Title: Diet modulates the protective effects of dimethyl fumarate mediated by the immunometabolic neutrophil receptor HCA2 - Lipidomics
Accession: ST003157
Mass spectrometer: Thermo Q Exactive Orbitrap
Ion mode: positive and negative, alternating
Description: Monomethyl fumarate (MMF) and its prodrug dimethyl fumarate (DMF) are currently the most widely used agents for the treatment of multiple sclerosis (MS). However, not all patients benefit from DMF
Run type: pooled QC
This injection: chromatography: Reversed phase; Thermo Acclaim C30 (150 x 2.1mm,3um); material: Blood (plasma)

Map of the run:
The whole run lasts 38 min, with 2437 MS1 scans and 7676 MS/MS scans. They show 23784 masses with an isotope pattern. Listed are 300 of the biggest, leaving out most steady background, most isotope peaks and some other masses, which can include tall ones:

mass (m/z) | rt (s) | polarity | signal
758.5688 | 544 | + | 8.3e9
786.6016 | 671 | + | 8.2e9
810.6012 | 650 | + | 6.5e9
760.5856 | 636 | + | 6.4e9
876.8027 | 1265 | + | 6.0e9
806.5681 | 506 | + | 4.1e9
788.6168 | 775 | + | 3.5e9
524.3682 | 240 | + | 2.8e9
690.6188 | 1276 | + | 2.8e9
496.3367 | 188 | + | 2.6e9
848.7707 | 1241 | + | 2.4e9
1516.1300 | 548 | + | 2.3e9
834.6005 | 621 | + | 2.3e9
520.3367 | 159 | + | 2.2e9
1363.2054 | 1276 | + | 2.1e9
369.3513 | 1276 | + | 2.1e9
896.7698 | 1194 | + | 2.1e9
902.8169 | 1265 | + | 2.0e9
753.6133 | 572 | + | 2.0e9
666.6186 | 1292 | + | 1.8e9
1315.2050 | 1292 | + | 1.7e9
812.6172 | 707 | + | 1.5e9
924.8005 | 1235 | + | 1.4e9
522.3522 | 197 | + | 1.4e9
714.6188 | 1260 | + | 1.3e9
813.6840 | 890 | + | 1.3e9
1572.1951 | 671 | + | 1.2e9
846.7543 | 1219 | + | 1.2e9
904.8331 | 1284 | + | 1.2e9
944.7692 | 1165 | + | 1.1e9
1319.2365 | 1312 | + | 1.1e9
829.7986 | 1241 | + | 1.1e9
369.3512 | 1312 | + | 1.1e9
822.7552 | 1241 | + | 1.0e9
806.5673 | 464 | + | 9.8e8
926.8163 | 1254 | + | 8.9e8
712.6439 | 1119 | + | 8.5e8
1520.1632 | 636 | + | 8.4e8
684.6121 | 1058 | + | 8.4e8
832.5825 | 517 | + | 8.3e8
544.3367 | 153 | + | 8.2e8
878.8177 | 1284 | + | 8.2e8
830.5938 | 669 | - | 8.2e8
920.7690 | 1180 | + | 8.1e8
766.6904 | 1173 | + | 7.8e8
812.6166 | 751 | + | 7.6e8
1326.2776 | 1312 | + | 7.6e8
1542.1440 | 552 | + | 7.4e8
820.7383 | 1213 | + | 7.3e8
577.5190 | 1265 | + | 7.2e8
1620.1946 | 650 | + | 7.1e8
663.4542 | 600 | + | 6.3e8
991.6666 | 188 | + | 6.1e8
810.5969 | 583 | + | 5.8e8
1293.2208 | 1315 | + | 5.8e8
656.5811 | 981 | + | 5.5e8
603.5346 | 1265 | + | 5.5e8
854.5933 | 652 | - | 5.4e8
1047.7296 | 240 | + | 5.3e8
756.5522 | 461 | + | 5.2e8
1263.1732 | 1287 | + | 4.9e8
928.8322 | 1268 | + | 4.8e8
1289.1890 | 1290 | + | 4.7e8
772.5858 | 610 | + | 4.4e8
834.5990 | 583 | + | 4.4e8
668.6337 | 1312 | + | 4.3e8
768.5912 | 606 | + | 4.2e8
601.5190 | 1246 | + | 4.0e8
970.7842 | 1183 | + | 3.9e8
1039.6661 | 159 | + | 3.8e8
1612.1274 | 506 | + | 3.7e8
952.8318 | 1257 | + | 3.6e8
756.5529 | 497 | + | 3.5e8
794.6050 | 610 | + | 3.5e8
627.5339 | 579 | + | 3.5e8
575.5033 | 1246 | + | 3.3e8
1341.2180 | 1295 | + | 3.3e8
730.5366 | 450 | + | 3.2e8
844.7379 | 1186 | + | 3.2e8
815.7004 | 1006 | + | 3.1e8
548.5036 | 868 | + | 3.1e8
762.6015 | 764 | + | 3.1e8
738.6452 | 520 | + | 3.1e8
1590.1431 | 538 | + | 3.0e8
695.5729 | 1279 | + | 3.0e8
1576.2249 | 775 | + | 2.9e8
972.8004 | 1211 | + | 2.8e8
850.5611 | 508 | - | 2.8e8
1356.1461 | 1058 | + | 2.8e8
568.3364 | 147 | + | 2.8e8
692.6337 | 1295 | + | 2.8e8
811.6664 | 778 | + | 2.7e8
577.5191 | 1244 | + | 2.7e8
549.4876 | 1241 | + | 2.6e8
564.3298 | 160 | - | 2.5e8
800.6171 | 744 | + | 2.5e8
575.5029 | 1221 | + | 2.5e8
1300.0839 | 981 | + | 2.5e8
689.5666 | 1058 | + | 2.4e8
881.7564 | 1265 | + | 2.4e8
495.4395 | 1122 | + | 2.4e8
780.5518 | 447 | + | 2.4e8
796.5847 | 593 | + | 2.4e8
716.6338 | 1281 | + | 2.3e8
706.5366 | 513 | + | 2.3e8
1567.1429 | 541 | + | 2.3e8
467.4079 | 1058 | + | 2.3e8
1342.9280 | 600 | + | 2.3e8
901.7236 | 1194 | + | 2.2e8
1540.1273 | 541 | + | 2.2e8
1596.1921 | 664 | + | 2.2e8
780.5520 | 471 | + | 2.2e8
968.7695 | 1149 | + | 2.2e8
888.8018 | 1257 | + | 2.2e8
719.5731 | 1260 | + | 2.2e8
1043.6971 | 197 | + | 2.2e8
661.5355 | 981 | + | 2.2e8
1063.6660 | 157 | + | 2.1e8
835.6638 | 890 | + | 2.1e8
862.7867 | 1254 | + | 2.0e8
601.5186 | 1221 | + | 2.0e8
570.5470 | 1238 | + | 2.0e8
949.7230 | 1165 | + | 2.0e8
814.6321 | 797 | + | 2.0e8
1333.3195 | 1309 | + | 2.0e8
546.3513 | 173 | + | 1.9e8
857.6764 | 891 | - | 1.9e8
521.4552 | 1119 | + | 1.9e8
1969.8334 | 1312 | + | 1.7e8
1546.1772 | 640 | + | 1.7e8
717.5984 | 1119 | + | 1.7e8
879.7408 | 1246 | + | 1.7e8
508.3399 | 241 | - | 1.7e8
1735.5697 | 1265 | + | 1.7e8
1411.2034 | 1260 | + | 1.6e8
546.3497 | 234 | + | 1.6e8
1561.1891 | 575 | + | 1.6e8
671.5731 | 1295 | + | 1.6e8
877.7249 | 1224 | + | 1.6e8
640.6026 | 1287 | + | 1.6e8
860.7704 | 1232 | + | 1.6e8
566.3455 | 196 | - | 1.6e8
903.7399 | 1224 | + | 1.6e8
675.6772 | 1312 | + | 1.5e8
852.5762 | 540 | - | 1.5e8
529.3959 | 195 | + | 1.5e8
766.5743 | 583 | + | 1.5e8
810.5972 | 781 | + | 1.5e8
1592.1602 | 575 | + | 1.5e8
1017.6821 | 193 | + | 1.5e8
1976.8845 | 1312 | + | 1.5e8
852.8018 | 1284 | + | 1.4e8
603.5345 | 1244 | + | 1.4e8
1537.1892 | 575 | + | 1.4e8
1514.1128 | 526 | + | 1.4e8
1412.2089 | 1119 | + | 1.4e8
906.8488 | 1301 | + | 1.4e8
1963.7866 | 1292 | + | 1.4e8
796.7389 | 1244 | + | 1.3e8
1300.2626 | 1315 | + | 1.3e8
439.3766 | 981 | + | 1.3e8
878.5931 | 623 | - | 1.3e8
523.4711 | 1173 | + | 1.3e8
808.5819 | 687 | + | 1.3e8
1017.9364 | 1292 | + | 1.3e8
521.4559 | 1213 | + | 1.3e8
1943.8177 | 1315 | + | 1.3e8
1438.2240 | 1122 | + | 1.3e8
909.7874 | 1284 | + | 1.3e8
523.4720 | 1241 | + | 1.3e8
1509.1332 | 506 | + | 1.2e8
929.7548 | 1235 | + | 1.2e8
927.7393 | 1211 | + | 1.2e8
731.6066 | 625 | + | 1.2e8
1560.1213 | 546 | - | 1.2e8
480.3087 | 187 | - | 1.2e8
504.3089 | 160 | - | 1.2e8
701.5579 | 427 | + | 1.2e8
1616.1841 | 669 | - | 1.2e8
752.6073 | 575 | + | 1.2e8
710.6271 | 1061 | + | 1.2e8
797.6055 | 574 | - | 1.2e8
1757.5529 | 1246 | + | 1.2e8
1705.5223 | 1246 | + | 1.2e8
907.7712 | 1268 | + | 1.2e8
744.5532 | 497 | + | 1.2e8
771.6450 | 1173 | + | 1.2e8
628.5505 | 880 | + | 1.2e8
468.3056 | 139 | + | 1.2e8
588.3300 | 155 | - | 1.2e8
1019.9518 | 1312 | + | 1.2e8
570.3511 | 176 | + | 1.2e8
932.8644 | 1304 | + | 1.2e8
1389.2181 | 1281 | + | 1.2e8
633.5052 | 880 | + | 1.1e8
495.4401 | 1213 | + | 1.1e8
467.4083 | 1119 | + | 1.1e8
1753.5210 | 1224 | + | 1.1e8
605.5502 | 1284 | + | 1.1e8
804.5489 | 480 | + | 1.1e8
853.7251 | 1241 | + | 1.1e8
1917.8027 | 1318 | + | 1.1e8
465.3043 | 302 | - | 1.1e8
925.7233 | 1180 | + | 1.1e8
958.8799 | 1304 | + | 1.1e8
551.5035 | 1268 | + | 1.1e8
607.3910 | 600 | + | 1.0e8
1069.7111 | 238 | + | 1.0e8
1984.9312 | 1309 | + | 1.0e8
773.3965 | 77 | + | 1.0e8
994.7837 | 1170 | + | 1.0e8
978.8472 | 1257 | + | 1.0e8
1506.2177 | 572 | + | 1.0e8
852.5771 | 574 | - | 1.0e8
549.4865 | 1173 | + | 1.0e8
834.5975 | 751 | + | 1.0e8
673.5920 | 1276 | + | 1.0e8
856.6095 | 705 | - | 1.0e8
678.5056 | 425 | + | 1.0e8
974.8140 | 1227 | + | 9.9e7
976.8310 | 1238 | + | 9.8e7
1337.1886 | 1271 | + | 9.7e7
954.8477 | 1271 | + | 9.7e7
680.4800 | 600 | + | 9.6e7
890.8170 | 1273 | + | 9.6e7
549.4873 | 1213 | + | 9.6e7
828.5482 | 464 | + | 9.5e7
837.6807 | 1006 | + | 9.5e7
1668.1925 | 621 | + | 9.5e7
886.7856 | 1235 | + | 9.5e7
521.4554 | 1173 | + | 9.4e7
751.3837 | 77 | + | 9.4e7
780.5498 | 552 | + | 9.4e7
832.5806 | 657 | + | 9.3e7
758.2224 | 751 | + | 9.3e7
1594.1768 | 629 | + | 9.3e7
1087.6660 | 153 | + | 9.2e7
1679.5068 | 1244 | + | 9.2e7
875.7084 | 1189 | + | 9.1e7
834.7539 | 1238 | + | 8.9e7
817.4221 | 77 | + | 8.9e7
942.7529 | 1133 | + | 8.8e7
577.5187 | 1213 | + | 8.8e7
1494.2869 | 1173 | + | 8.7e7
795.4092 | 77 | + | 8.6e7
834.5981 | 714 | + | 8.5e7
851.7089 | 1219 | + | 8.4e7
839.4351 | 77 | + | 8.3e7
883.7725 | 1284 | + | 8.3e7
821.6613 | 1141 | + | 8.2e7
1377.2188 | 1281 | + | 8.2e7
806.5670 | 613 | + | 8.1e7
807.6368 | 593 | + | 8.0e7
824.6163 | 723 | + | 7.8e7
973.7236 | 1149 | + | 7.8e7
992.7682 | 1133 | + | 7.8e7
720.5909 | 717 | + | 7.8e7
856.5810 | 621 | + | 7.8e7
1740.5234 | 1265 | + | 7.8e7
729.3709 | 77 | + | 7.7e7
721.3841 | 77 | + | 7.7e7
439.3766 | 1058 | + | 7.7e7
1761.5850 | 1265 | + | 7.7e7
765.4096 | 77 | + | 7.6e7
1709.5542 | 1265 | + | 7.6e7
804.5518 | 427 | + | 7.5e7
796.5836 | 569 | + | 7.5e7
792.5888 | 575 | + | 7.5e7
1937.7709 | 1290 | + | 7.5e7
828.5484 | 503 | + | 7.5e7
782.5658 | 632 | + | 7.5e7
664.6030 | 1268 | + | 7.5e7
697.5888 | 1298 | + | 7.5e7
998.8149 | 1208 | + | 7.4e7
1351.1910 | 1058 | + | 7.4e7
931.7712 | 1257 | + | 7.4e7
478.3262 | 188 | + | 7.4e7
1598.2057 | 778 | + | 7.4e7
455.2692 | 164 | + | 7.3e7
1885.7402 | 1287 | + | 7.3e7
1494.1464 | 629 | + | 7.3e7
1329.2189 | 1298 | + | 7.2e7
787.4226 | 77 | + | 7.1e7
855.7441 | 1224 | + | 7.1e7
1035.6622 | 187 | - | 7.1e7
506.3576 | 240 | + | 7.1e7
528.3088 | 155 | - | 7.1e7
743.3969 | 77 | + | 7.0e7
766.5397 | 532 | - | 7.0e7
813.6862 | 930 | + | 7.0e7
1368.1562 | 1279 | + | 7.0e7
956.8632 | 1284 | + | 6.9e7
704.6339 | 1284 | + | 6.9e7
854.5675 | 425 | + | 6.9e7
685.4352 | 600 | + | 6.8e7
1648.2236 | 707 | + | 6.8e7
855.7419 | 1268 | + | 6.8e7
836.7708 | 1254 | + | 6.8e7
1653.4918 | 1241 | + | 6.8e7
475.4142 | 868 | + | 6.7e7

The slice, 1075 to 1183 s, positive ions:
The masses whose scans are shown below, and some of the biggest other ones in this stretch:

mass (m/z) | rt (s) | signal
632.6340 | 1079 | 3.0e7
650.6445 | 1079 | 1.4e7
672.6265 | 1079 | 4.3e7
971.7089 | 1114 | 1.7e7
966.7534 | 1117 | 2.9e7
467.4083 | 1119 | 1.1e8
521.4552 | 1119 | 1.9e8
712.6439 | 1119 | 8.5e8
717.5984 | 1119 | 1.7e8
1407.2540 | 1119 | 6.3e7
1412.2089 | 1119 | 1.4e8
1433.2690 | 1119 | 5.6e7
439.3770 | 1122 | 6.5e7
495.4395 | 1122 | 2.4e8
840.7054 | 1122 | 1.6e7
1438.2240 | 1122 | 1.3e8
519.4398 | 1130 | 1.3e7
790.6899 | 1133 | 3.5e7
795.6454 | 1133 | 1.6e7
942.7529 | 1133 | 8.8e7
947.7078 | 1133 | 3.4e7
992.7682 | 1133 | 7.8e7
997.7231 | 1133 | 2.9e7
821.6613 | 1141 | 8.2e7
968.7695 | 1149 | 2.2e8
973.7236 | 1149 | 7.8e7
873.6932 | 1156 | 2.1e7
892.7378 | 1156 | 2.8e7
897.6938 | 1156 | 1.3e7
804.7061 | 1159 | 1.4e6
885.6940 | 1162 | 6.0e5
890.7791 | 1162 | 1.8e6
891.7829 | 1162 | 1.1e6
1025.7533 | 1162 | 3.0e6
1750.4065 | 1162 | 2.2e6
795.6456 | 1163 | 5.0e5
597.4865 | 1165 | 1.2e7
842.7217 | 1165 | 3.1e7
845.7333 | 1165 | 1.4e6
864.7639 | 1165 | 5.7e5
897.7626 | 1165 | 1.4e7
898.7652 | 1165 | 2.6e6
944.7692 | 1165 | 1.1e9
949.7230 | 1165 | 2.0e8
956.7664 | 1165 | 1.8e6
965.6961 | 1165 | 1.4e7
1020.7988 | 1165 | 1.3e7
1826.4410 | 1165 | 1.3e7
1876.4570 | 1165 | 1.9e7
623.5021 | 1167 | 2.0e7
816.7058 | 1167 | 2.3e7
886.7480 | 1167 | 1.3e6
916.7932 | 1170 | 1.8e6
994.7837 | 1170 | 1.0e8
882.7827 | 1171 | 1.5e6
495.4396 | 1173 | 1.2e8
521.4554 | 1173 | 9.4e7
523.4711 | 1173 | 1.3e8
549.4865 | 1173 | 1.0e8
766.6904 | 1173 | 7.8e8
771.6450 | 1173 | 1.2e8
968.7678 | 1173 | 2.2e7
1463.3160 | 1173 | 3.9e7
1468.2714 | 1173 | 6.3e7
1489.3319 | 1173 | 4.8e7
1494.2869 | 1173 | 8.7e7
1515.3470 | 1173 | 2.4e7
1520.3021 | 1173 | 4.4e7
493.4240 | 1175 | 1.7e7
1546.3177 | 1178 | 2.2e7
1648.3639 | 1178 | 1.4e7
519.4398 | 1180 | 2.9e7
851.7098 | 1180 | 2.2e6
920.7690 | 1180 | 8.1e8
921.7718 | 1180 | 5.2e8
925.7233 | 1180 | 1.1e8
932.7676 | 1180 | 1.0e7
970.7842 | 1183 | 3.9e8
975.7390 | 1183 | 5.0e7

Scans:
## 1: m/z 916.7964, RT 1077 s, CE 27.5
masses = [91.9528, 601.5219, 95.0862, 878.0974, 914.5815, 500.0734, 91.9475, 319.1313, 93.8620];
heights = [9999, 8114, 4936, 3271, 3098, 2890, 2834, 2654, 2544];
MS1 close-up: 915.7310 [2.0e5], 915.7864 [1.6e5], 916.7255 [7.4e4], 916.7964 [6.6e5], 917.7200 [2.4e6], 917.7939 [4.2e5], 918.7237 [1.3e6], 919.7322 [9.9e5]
Best ion formula, uncertain: C57H106NO7+. Another ion of the same compound would help confirm this. Much of the strong signal is not assigned to this ion.

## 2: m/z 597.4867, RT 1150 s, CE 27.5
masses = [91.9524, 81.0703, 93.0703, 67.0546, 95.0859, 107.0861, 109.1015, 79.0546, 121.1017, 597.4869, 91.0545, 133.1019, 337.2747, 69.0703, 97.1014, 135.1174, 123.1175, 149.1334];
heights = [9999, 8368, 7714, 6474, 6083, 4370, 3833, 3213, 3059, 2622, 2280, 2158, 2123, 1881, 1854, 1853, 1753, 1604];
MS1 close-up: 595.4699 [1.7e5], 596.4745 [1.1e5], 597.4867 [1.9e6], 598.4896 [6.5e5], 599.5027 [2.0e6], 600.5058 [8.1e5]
Composition C39H65O4+; not identified further. A better scan would help confirm this. (p = 0.96).
Fragment ions: m/z 67.0546 C5H7+; m/z 69.0703 C5H9+; m/z 79.0546 C6H7+; m/z 81.0703 C6H9+; m/z 91.0545 C7H7+; m/z 93.0703 C7H9+; m/z 95.0859 C7H11+; m/z 97.1014 C7H13+; m/z 107.0861 C8H11+; m/z 109.1015 C8H13+; m/z 121.1017 C9H13+; m/z 123.1175 C9H15+; m/z 133.1019 C10H13+; m/z 135.1174 C10H15+; m/z 149.1334 C11H17+; m/z 337.2747 C21H37O3+; m/z 597.4869 C39H65O4+ precursor

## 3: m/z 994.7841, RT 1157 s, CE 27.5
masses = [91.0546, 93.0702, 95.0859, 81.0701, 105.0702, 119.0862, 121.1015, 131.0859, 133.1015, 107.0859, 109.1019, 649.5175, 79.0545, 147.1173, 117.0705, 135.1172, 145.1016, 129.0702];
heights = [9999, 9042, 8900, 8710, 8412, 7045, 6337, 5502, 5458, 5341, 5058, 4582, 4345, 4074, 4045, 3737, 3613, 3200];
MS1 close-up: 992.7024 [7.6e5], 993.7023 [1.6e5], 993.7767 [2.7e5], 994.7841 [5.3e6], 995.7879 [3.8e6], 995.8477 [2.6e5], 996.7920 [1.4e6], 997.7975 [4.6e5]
Composition C65H104NO6+; not identified further. (p = 0.97). Likely class: Glycerolipids.
Fragment ions: m/z 79.0545 C6H7+; m/z 81.0701 C6H9+; m/z 91.0546 C7H7+; m/z 93.0702 C7H9+; m/z 95.0859 C7H11+; m/z 105.0702 C8H9+; m/z 107.0859 C8H11+; m/z 109.1019 C8H13+; m/z 117.0705 C9H9+; m/z 119.0862 C9H11+; m/z 121.1015 C9H13+; m/z 129.0702 C10H9+; m/z 131.0859 C10H11+; m/z 133.1015 C10H13+; m/z 135.1172 C10H15+; m/z 145.1016 C11H13+; m/z 147.1173 C11H15+; m/z 649.5175 C43H69O4+

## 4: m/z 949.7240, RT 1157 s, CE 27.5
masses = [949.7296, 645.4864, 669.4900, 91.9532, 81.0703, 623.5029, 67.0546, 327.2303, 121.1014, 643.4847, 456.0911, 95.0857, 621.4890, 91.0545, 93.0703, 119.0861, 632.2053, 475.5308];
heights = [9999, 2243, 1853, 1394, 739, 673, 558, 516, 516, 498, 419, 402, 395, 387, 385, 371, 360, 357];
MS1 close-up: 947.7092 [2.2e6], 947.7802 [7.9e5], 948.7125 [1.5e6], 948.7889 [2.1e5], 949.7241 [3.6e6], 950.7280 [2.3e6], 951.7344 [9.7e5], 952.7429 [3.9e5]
Likely formula C61H98O6 ([M+Na]+, ion C61H98NaO6+). (p = 0.87).
Fragment ions: m/z 67.0546 C5H7+; m/z 81.0703 C6H9+; m/z 91.0545 C7H7+; m/z 93.0703 C7H9+; m/z 95.0857 C7H11+; m/z 119.0861 C9H11+; m/z 121.1014 C9H13+; m/z 643.4847 C45H64NaO+; m/z 949.7296 C61H98NaO6+ precursor

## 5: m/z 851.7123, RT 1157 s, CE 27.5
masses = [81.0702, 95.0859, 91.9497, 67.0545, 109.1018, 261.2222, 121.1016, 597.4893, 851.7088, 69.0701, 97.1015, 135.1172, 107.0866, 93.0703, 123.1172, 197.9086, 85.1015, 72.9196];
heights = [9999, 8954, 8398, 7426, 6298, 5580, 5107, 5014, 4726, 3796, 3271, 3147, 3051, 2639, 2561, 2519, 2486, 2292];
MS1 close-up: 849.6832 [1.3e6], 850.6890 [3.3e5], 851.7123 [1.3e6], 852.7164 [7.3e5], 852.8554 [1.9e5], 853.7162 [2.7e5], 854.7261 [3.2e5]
Likely formula C53H96O6 ([M+Na]+, ion C53H96NaO6+). (p = 0.87).
Fragment ions: m/z 67.0545 C5H7+; m/z 69.0701 C5H9+; m/z 81.0702 C6H9+; m/z 85.1015 C6H13+; m/z 93.0703 C7H9+; m/z 95.0859 C7H11+; m/z 97.1015 C7H13+; m/z 107.0866 C8H11+; m/z 109.1018 C8H13+; m/z 121.1016 C9H13+; m/z 123.1172 C9H15+; m/z 135.1172 C10H15+; m/z 261.2222 C18H29O+; m/z 851.7088 C53H96NaO6+ precursor

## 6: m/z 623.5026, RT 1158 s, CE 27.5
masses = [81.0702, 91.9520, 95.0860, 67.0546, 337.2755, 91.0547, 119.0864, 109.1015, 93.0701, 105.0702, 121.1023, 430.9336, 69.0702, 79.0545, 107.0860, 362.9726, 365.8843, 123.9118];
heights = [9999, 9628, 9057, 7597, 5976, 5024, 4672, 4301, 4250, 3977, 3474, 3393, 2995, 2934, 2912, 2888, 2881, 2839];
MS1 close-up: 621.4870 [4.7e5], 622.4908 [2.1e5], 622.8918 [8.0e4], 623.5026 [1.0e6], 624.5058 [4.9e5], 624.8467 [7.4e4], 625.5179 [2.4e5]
Comes out with scan 4, whose fragments include this mass, so it may be a piece formed before the scan. Going by this scan only: Best ion formula, uncertain: C41H67O4+.
Fragment ions: m/z 67.0546 C5H7+; m/z 69.0702 C5H9+; m/z 79.0545 C6H7+; m/z 81.0702 C6H9+; m/z 91.0547 C7H7+; m/z 93.0701 C7H9+; m/z 95.0860 C7H11+; m/z 105.0702 C8H9+; m/z 107.0860 C8H11+; m/z 109.1015 C8H13+; m/z 119.0864 C9H11+; m/z 121.1023 C9H13+; m/z 337.2755 C21H37O3+

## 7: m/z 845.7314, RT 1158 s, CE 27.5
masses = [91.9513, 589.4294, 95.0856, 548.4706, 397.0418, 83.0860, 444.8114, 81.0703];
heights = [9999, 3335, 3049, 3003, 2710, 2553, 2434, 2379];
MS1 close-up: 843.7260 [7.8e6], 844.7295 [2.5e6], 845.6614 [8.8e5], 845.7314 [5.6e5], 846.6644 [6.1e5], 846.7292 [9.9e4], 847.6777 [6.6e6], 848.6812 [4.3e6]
Best ion formula, uncertain: C52H97N2O6+. Another ion of the same compound would help confirm this. The spectrum may be mixed.

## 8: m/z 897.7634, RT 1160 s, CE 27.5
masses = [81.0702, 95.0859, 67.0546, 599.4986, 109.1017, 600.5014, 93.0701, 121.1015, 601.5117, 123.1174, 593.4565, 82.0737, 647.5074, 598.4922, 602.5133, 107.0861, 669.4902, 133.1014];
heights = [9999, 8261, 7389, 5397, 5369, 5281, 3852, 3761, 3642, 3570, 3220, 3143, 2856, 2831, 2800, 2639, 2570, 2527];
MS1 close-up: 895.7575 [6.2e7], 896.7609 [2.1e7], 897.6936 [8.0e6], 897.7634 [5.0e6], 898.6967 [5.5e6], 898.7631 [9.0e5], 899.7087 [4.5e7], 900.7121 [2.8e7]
Composition C56H101N2O6+; not identified further. Another ion of the same compound would help confirm this. (p = 0.93).
Fragment ions: m/z 67.0546 C5H7+; m/z 81.0702 C6H9+; m/z 93.0701 C7H9+; m/z 95.0859 C7H11+; m/z 107.0861 C8H11+; m/z 109.1017 C8H13+; m/z 121.1015 C9H13+; m/z 123.1174 C9H15+; m/z 133.1014 C10H13+; m/z 593.4565 C34H61N2O6+; m/z 599.4986 C34H67N2O6+; m/z 600.5014 C38H66NO4+; m/z 601.5117 C34H69N2O6+; m/z 602.5133 C38H68NO4+

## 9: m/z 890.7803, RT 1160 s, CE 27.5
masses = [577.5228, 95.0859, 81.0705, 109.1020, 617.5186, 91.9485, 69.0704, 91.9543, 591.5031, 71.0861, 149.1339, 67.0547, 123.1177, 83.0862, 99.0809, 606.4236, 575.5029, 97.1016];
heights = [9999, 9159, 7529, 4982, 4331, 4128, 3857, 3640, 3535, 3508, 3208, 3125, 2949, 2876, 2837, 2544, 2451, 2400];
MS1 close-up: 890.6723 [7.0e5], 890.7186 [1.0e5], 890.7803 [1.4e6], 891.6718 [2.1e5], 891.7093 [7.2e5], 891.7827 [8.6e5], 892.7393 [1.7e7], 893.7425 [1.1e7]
Composition C55H104NO7+; not identified further. (p = 0.96).
Fragment ions: m/z 67.0547 C5H7+; m/z 69.0704 C5H9+; m/z 71.0861 C5H11+; m/z 81.0705 C6H9+; m/z 83.0862 C6H11+; m/z 95.0859 C7H11+; m/z 97.1016 C7H13+; m/z 99.0809 C6H11O+; m/z 109.1020 C8H13+; m/z 123.1177 C9H15+; m/z 149.1339 C11H17+; m/z 575.5029 C37H67O4+; m/z 577.5228 C37H69O4+; m/z 591.5031 C37H67O5+; m/z 617.5186 C39H69O5+

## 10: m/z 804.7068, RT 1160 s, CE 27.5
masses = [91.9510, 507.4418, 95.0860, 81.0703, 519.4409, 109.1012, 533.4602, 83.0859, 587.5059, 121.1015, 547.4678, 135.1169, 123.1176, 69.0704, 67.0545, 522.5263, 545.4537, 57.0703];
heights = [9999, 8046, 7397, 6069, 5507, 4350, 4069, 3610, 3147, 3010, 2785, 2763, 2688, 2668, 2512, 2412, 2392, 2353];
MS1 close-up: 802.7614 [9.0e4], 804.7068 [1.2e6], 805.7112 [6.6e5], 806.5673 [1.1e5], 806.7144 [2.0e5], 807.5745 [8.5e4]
Composition C50H94NO6+; not identified further. (p = 0.99).
Fragment ions: m/z 57.0703 C4H9+; m/z 67.0545 C5H7+; m/z 69.0704 C5H9+; m/z 81.0703 C6H9+; m/z 83.0859 C6H11+; m/z 95.0860 C7H11+; m/z 109.1012 C8H13+; m/z 121.1015 C9H13+; m/z 123.1176 C9H15+; m/z 135.1169 C10H15+; m/z 507.4418 C32H59O4+; m/z 519.4409 C33H59O4+; m/z 522.5263 C34H68NO2+; m/z 533.4602 C34H61O4+; m/z 545.4537 C35H61O4+; m/z 587.5059 C38H67O4+

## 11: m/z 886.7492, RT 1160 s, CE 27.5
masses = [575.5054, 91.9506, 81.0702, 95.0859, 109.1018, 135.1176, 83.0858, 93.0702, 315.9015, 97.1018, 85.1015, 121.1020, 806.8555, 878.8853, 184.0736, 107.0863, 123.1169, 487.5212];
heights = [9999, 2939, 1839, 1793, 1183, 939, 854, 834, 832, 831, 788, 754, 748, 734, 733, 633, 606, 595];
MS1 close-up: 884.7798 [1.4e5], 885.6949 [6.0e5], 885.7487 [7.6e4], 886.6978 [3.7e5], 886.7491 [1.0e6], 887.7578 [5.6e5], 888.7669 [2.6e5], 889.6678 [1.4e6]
Best ion formula, uncertain: C55H100NO7+.
Fragment ions: m/z 81.0702 C6H9+; m/z 83.0858 C6H11+; m/z 85.1015 C6H13+; m/z 93.0702 C7H9+; m/z 95.0859 C7H11+; m/z 97.1018 C7H13+; m/z 107.0863 C8H11+; m/z 109.1018 C8H13+; m/z 121.1020 C9H13+; m/z 123.1169 C9H15+; m/z 135.1176 C10H15+; m/z 487.5212 C35H67+; m/z 575.5054 C37H67O4+

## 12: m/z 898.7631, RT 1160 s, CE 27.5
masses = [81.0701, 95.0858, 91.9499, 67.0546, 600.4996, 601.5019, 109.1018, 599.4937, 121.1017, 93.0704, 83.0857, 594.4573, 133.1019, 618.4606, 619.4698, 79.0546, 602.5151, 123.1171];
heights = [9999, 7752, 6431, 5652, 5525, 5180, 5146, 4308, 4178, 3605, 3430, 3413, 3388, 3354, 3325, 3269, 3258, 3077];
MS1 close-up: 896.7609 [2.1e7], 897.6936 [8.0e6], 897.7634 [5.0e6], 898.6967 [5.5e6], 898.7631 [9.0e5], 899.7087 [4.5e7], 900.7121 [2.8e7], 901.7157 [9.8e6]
Small ions: 133.1019 C10H13+, 123.1171 C9H15+, 121.1017 C9H13+, 109.1018 C8H13+, 95.0858 C7H11+, 93.0704 C7H9+, 83.0857 C6H11+, 81.0701 C6H9+, 79.0546 C6H7+, 67.0546 C5H7+. No formula scored well. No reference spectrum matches. The spectrum may be mixed.

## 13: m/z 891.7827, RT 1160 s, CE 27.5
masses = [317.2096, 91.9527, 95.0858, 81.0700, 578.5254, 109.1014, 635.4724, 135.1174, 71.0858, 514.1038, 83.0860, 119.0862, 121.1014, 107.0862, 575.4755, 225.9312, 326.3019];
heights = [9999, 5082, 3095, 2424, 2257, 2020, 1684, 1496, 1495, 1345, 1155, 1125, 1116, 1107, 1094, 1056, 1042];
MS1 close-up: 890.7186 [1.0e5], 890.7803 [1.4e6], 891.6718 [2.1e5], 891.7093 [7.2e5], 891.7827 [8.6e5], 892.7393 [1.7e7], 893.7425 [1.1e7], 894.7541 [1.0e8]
Best ion formula, uncertain: C55H104NO7+. The spectrum may be mixed.

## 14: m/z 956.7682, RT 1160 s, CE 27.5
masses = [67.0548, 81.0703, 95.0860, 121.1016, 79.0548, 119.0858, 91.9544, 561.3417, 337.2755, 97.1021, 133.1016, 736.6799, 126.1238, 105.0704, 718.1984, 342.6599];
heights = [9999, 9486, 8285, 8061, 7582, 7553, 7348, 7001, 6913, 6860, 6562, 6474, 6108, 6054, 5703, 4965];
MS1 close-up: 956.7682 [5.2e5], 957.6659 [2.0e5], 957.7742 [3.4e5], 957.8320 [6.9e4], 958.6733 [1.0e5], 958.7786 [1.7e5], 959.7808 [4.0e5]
Best ion formula, uncertain: C62H102NO6+. A better scan would help confirm this. (p = 0.78).
Fragment ions: m/z 67.0548 C5H7+; m/z 79.0548 C6H7+; m/z 81.0703 C6H9+; m/z 95.0860 C7H11+; m/z 97.1021 C7H13+; m/z 105.0704 C8H9+; m/z 119.0858 C9H11+; m/z 121.1016 C9H13+; m/z 133.1016 C10H13+; m/z 337.2755 C21H37O3+

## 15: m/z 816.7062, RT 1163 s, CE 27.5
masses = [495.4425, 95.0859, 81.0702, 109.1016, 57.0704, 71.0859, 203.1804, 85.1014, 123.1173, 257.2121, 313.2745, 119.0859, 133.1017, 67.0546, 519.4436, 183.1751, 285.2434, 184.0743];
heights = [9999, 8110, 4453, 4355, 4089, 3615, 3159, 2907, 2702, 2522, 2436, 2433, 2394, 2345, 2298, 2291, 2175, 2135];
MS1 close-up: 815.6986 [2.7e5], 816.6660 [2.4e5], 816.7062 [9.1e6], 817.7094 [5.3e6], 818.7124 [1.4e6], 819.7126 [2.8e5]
Level 3: TG 48:4 | C51H90O6 | [M+NH4]+.
Fragment ions: m/z 57.0704 C4H9+; m/z 67.0546 C5H7+; m/z 71.0859 C5H11+; m/z 81.0702 C6H9+; m/z 85.1014 C6H13+; m/z 95.0859 C7H11+; m/z 109.1016 C8H13+; m/z 119.0859 C9H11+; m/z 123.1173 C9H15+; m/z 133.1017 C10H13+; m/z 183.1751 C12H23O+; m/z 203.1804 C15H23+; m/z 257.2121 C15H29O3+; m/z 285.2434 C17H33O3+; m/z 313.2745 C19H37O3+; m/z 495.4425 C31H59O4+; m/z 519.4436 C33H59O4+

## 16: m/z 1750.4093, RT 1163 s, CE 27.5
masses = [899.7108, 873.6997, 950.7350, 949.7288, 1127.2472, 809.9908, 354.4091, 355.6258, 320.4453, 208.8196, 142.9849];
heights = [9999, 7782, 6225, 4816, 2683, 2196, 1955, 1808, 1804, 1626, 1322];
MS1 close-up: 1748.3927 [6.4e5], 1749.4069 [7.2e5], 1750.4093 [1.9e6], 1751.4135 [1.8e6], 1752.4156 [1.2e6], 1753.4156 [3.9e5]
Best ion formula, uncertain: C114H189O12+. Another ion of the same compound would help confirm this. Much of the strong signal is not assigned to this ion.

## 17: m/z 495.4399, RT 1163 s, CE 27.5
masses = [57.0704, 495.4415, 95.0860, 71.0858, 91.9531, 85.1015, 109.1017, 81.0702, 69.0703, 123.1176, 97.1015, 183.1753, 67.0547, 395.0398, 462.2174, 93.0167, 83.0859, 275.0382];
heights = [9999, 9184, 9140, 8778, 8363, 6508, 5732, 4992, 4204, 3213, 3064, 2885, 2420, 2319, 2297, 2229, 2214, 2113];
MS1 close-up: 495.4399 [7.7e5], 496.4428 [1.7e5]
Best ion formula, uncertain: C31H59O4+.
Fragment ions: m/z 57.0704 C4H9+; m/z 67.0547 C5H7+; m/z 69.0703 C5H9+; m/z 71.0858 C5H11+; m/z 81.0702 C6H9+; m/z 83.0859 C6H11+; m/z 85.1015 C6H13+; m/z 95.0860 C7H11+; m/z 97.1015 C7H13+; m/z 109.1017 C8H13+; m/z 123.1176 C9H15+; m/z 183.1753 C12H23O+; m/z 495.4415 C31H59O4+ precursor

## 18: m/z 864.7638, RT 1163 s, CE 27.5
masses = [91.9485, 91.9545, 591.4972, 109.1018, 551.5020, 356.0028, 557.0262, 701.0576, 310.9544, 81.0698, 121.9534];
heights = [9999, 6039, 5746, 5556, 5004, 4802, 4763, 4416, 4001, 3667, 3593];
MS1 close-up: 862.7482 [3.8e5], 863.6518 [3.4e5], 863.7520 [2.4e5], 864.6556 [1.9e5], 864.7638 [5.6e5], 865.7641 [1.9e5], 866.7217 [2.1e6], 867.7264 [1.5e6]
Best ion formula, uncertain: C53H102NO7+. This spectrum alone may not be enough to confirm it. Much of the strong signal is not assigned to this ion.

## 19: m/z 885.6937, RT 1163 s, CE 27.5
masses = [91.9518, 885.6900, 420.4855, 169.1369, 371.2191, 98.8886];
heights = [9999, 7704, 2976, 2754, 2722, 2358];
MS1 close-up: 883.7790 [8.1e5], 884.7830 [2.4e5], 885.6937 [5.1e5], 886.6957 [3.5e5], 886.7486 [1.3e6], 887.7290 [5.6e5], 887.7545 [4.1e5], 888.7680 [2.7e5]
Best ion formula, uncertain: C56H94NaO6+. Another ion of the same compound would help confirm this. Much of the strong signal is not assigned to this ion.

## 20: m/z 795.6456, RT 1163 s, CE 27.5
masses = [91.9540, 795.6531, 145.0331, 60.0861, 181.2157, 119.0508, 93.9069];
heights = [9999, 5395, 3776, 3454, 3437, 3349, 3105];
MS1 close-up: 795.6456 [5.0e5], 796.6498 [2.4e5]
Composition C49H88NaO6+; not identified further. A better scan would help confirm this. Much of the strong signal is not assigned to this ion.

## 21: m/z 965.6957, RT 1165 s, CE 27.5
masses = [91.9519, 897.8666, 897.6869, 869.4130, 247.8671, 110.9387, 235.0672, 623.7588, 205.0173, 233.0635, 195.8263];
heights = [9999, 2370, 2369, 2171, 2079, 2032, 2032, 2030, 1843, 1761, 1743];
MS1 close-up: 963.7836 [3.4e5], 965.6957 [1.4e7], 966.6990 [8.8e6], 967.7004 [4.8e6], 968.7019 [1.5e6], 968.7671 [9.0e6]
Appears at about the same time as scan 4, and the two masses fit one molecule, C61H98O6, as [M+Na]+ there and [M+K]+ here. That would make the ion C61H98KO6+.

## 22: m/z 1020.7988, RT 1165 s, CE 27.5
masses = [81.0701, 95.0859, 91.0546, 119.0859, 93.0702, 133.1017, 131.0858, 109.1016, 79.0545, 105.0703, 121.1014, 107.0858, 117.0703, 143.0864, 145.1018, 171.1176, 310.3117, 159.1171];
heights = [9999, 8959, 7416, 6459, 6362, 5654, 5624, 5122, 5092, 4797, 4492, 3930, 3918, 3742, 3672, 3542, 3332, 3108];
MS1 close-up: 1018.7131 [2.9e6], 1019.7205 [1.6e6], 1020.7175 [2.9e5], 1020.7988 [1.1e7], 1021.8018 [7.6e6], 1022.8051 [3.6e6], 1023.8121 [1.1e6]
Composition C67H106NO6+; not identified further. (p = 0.93). Likely class: Glycerolipids.
Fragment ions: m/z 79.0545 C6H7+; m/z 81.0701 C6H9+; m/z 91.0546 C7H7+; m/z 93.0702 C7H9+; m/z 95.0859 C7H11+; m/z 105.0703 C8H9+; m/z 107.0858 C8H11+; m/z 109.1016 C8H13+; m/z 117.0703 C9H9+; m/z 119.0859 C9H11+; m/z 121.1014 C9H13+; m/z 131.0858 C10H11+; m/z 133.1017 C10H13+; m/z 143.0864 C11H11+; m/z 145.1018 C11H13+; m/z 159.1171 C12H15+; m/z 171.1176 C13H15+; m/z 310.3117 C20H40NO+

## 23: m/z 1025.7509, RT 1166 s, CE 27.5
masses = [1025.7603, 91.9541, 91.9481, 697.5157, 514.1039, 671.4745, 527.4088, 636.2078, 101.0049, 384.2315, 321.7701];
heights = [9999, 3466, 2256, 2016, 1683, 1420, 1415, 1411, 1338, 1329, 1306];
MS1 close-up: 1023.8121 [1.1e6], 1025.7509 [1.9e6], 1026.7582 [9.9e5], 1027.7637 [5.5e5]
Composition C67H102NaO6+; not identified further. Another ion of the same compound would help confirm this.

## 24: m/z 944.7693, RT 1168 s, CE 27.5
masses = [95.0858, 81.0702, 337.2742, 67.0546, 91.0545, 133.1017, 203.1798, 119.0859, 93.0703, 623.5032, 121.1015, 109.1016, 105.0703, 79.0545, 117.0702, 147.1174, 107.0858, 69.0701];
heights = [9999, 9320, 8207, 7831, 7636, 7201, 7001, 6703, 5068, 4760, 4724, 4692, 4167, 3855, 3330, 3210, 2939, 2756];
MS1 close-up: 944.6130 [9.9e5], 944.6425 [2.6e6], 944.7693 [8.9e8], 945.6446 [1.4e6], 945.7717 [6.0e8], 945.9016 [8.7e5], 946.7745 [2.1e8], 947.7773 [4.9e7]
Elutes with scan 4, and together they fit one molecule, C61H98O6, as [M+Na]+ there and [M+NH4]+ here. triacylglycerol; TG 58:10; C61H98O6; [M+NH4]+.
Fragment ions: m/z 67.0546 C5H7+; m/z 69.0701 C5H9+; m/z 79.0545 C6H7+; m/z 81.0702 C6H9+; m/z 91.0545 C7H7+; m/z 93.0703 C7H9+; m/z 95.0858 C7H11+; m/z 105.0703 C8H9+; m/z 107.0858 C8H11+; m/z 109.1016 C8H13+; m/z 117.0702 C9H9+; m/z 119.0859 C9H11+; m/z 121.1015 C9H13+; m/z 133.1017 C10H13+; m/z 147.1174 C11H15+; m/z 203.1798 C15H23+; m/z 337.2742 C21H37O3+; m/z 623.5032 C41H67O4+

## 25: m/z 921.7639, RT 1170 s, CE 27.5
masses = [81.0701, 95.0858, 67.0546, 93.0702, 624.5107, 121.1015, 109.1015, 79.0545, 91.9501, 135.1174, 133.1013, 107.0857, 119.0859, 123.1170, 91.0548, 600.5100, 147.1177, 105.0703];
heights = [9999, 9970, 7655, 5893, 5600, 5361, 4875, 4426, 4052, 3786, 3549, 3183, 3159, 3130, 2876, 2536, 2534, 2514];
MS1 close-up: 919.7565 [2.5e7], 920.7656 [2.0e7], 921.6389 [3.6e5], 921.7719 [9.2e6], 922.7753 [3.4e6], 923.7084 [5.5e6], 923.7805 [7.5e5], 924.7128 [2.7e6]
Small ions: 147.1177 C11H15+, 135.1174 C10H15+, 133.1013 C10H13+, 123.1170 C9H15+, 121.1015 C9H13+, 119.0859 C9H11+, 109.1015 C8H13+, 107.0857 C8H11+, 105.0703 C8H9+, 95.0858 C7H11+, 93.0702 C7H9+, 91.0548 C7H7+, 81.0701 C6H9+, 79.0545 C6H7+, 67.0546 C5H7+. No formula scored well. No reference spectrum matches.

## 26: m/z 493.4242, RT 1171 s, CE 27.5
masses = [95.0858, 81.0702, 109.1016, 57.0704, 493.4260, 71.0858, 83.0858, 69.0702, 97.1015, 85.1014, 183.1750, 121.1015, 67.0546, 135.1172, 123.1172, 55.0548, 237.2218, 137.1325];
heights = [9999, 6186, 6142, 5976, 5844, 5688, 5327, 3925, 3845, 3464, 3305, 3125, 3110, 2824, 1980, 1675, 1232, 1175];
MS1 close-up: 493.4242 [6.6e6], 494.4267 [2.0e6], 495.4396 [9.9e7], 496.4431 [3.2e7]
Composition C31H57O4+; not identified further. (p = 1.00).
Fragment ions: m/z 55.0548 C4H7+; m/z 57.0704 C4H9+; m/z 67.0546 C5H7+; m/z 69.0702 C5H9+; m/z 71.0858 C5H11+; m/z 81.0702 C6H9+; m/z 83.0858 C6H11+; m/z 85.1014 C6H13+; m/z 95.0858 C7H11+; m/z 97.1015 C7H13+; m/z 109.1016 C8H13+; m/z 121.1015 C9H13+; m/z 123.1172 C9H15+; m/z 135.1172 C10H15+; m/z 137.1325 C10H17+; m/z 183.1750 C12H23O+; m/z 237.2218 C16H29O+; m/z 493.4260 C31H57O4+ precursor

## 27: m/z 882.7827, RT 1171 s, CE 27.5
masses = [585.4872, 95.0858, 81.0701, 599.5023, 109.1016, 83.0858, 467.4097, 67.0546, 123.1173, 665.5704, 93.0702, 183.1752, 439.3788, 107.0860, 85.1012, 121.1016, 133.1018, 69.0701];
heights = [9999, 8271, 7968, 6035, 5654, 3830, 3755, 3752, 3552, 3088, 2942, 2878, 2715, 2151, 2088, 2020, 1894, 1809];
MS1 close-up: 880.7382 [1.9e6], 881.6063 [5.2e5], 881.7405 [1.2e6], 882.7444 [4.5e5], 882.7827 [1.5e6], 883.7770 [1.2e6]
Likely formula C53H100O8 ([M+NH4]+, ion C53H104NO8+). A better scan would help confirm this. (p = 0.77).
Fragment ions: m/z 67.0546 C5H7+; m/z 69.0701 C5H9+; m/z 81.0701 C6H9+; m/z 83.0858 C6H11+; m/z 85.1012 C6H13+; m/z 93.0702 C7H9+; m/z 95.0858 C7H11+; m/z 107.0860 C8H11+; m/z 109.1016 C8H13+; m/z 121.1016 C9H13+; m/z 123.1173 C9H15+; m/z 133.1018 C10H13+; m/z 183.1752 C12H23O+; m/z 439.3788 C27H51O4+; m/z 467.4097 C29H55O4+; m/z 665.5704 C41H77O6+
Candidates for C53H100O8 [M+NH4]+, with the chance of each: CCCCCCCCCCCC(=O)OCC(COC(=O)CCCCCCCCCCC)(COC(=O)CCCCCCCCCCC)COC(=O)CCCCCCCCCCC 0.20; CCCCCCCCCC(C)C(=O)OCC(COC(=O)C(C)CCCCCCCCC)(COC(=O)C(C)CCCCCCCCC)COC(=O)C(C)CCCCCCCCC 0.04; not listed 0.76

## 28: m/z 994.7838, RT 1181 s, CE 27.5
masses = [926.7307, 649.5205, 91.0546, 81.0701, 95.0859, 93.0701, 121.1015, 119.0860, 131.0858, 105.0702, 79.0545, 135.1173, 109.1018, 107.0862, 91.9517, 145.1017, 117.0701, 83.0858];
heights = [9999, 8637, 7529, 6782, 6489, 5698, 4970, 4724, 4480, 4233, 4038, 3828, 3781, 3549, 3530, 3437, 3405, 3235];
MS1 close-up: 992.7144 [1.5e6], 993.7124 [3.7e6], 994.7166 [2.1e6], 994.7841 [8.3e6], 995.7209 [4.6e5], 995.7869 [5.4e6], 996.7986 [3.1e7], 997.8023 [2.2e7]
Composition C65H104NO6+; not identified further. (p = 1.00).
Fragment ions: m/z 79.0545 C6H7+; m/z 81.0701 C6H9+; m/z 83.0858 C6H11+; m/z 91.0546 C7H7+; m/z 93.0701 C7H9+; m/z 95.0859 C7H11+; m/z 105.0702 C8H9+; m/z 107.0862 C8H11+; m/z 109.1018 C8H13+; m/z 117.0701 C9H9+; m/z 119.0860 C9H11+; m/z 121.1015 C9H13+; m/z 131.0858 C10H11+; m/z 135.1173 C10H15+; m/z 145.1017 C11H13+; m/z 649.5205 C43H69O4+; m/z 926.7307 C60H96NO6+

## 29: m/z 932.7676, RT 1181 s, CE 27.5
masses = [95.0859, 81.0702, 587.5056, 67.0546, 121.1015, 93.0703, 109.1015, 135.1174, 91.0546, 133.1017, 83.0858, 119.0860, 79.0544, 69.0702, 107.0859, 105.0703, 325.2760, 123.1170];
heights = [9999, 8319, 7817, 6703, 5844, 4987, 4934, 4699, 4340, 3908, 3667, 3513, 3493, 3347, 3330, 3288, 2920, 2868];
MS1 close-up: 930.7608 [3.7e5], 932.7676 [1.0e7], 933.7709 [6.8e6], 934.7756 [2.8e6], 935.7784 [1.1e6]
triacylglycerol; TG 57:9; C60H98O6; [M+NH4]+. Sum composition; the individual chains are not resolved.
Fragment ions: m/z 67.0546 C5H7+; m/z 69.0702 C5H9+; m/z 79.0544 C6H7+; m/z 81.0702 C6H9+; m/z 83.0858 C6H11+; m/z 91.0546 C7H7+; m/z 93.0703 C7H9+; m/z 95.0859 C7H11+; m/z 105.0703 C8H9+; m/z 107.0859 C8H11+; m/z 109.1015 C8H13+; m/z 119.0860 C9H11+; m/z 121.1015 C9H13+; m/z 123.1170 C9H15+; m/z 133.1017 C10H13+; m/z 135.1174 C10H15+; m/z 325.2760 C20H37O3+; m/z 587.5056 C38H67O4+

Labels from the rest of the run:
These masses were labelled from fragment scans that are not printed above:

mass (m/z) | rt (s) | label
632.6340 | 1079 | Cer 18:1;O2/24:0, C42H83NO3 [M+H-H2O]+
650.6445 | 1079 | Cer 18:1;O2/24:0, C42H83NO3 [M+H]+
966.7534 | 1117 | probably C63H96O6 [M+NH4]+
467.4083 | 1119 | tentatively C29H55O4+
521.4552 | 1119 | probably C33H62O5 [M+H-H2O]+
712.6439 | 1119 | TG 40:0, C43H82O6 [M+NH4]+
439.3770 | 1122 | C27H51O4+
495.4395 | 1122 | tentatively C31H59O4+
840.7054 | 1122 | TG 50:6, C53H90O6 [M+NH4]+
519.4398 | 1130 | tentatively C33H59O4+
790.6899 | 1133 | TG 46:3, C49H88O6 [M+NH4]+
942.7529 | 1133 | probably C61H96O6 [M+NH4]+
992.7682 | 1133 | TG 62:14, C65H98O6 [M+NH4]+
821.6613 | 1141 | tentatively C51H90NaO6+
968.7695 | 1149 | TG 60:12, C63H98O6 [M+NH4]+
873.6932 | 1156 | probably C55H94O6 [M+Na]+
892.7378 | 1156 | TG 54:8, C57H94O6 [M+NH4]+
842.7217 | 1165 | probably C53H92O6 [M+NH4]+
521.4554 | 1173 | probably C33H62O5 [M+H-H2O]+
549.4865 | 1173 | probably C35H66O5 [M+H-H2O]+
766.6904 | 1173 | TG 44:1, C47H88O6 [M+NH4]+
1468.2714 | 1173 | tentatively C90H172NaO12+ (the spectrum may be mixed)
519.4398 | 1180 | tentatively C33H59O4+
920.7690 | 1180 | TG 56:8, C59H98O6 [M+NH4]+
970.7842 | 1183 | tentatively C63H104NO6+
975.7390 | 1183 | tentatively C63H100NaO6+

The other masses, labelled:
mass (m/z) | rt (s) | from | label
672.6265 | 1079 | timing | probably [M+Na]+ of the molecule that gives 650.6445 (Cer 18:1;O2/24:0)
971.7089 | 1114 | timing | probably [M+Na]+ of the molecule that gives 966.7534 (C63H96O6)
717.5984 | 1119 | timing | probably [M+Na]+ of the molecule that gives 712.6439 (TG 40:0)
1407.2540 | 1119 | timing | probably [2M+NH4]+ of the molecule that gives 712.6439 (TG 40:0)
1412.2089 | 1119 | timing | probably [2M+Na]+ of the molecule that gives 712.6439 (TG 40:0)
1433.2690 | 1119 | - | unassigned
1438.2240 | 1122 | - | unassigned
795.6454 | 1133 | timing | probably [M+Na]+ of the molecule that gives 790.6899 (TG 46:3)
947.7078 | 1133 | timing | probably [M+Na]+ of the molecule that gives 942.7529 (C61H96O6)
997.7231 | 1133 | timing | probably [M+Na]+ of the molecule that gives 992.7682 (TG 62:14)
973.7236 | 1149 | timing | probably [M+Na]+ of the molecule that gives 968.7695 (TG 60:12)
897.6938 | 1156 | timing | probably [M+Na]+ of the molecule that gives 892.7378 (TG 54:8)
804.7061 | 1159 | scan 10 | C50H94NO6+
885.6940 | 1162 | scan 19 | tentatively C56H94NaO6+ (the spectrum may be mixed)
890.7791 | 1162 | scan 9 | C55H104NO7+
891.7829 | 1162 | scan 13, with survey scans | probably an isotope peak of 890.7791
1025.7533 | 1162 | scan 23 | probably C67H102NaO6+
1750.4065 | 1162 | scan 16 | tentatively C114H189O12+ (the spectrum may be mixed)
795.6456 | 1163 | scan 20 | probably C49H88NaO6+ (the spectrum may be mixed)
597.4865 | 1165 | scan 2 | probably C39H65O4+
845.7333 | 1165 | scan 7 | tentatively C52H97N2O6+ (the spectrum may be mixed)
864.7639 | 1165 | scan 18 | tentatively C53H102NO7+ (the spectrum may be mixed)
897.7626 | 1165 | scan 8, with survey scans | probably an isotope peak of 894.7532, and not the ion that its scan alone suggests
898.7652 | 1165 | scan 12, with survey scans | probably an isotope peak of 894.7532
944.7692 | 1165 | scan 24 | TG 58:10, C61H98O6 [M+NH4]+
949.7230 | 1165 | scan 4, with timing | probably [M+Na]+ of the molecule that gives 944.7692 (TG 58:10)
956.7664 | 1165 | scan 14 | tentatively C62H102NO6+
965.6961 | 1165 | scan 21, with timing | probably [M+K]+ of the molecule that gives 944.7692 (TG 58:10)
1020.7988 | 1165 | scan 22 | C67H106NO6+
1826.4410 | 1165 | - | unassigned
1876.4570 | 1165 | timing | probably [2M+Na]+ of the molecule that gives 944.7692 (TG 58:10)
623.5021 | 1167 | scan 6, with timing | C41H67O4+, probably an in-source fragment of the molecule that gives 944.7692 (TG 58:10)
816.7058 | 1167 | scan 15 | TG 48:4, C51H90O6 [M+NH4]+
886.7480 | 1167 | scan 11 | tentatively C55H100NO7+
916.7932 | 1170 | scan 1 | tentatively C57H106NO7+ (the spectrum may be mixed)
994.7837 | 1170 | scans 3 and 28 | C65H104NO6+
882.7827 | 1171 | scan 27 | probably C53H100O8 [M+NH4]+
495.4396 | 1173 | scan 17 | tentatively C31H59O4+
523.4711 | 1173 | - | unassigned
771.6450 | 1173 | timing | probably [M+Na]+ of the molecule that gives 766.6904 (TG 44:1)
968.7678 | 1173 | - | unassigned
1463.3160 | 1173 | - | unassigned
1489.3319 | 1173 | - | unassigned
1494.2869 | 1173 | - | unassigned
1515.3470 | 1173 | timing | probably [2M+NH4]+ of the molecule that gives 766.6904 (TG 44:1)
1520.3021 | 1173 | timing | probably [2M+Na]+ of the molecule that gives 766.6904 (TG 44:1)
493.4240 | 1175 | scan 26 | C31H57O4+
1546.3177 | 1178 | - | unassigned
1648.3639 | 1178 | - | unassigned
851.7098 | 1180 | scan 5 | probably C53H96O6 [M+Na]+
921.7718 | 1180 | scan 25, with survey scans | probably an isotope peak of 920.7690
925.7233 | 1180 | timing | probably [M+Na]+ of the molecule that gives 920.7690 (TG 56:8)
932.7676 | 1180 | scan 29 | TG 57:9, C60H98O6 [M+NH4]+

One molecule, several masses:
- At 1079 s, 2 masses probably come from one molecule, Cer 18:1;O2/24:0 (C42H83NO3): 650.6445 [M+H]+ and 672.6265 [M+Na]+.
- At 1117 s, 2 masses probably come from one molecule, C63H96O6: 966.7534 [M+NH4]+ and 971.7089 [M+Na]+.
- At 1119 s, 4 masses probably come from one molecule, TG 40:0 (C43H82O6): 712.6439 [M+NH4]+, 717.5984 [M+Na]+, 1412.2089 [2M+Na]+ and 1407.2540 [2M+NH4]+.
- At 1133 s, 2 masses probably come from one molecule, TG 62:14 (C65H98O6): 992.7682 [M+NH4]+ and 997.7231 [M+Na]+.
- At 1133 s, 2 masses probably come from one molecule, TG 46:3 (C49H88O6): 790.6899 [M+NH4]+ and 795.6454 [M+Na]+.
- At 1133 s, 2 masses probably come from one molecule, C61H96O6: 942.7529 [M+NH4]+ and 947.7078 [M+Na]+.
- At 1149 s, 2 masses probably come from one molecule, TG 60:12 (C63H98O6): 968.7695 [M+NH4]+ and 973.7236 [M+Na]+.
- At 1156 s, 2 masses probably come from one molecule, TG 54:8 (C57H94O6): 892.7378 [M+NH4]+ and 897.6938 [M+Na]+.
- At 1165 s, 5 masses probably come from one molecule, TG 58:10 (C61H98O6): 944.7692 [M+NH4]+, 949.7230 [M+Na]+, 965.6961 [M+K]+, 1876.4570 [2M+Na]+ and 623.5021 fragment.
- At 1173 s, 4 masses probably come from one molecule, TG 44:1 (C47H88O6): 766.6904 [M+NH4]+, 771.6450 [M+Na]+, 1520.3021 [2M+Na]+ and 1515.3470 [2M+NH4]+.
- At 1180 s, 2 masses probably come from one molecule, TG 56:8 (C59H98O6): 920.7690 [M+NH4]+ and 925.7233 [M+Na]+.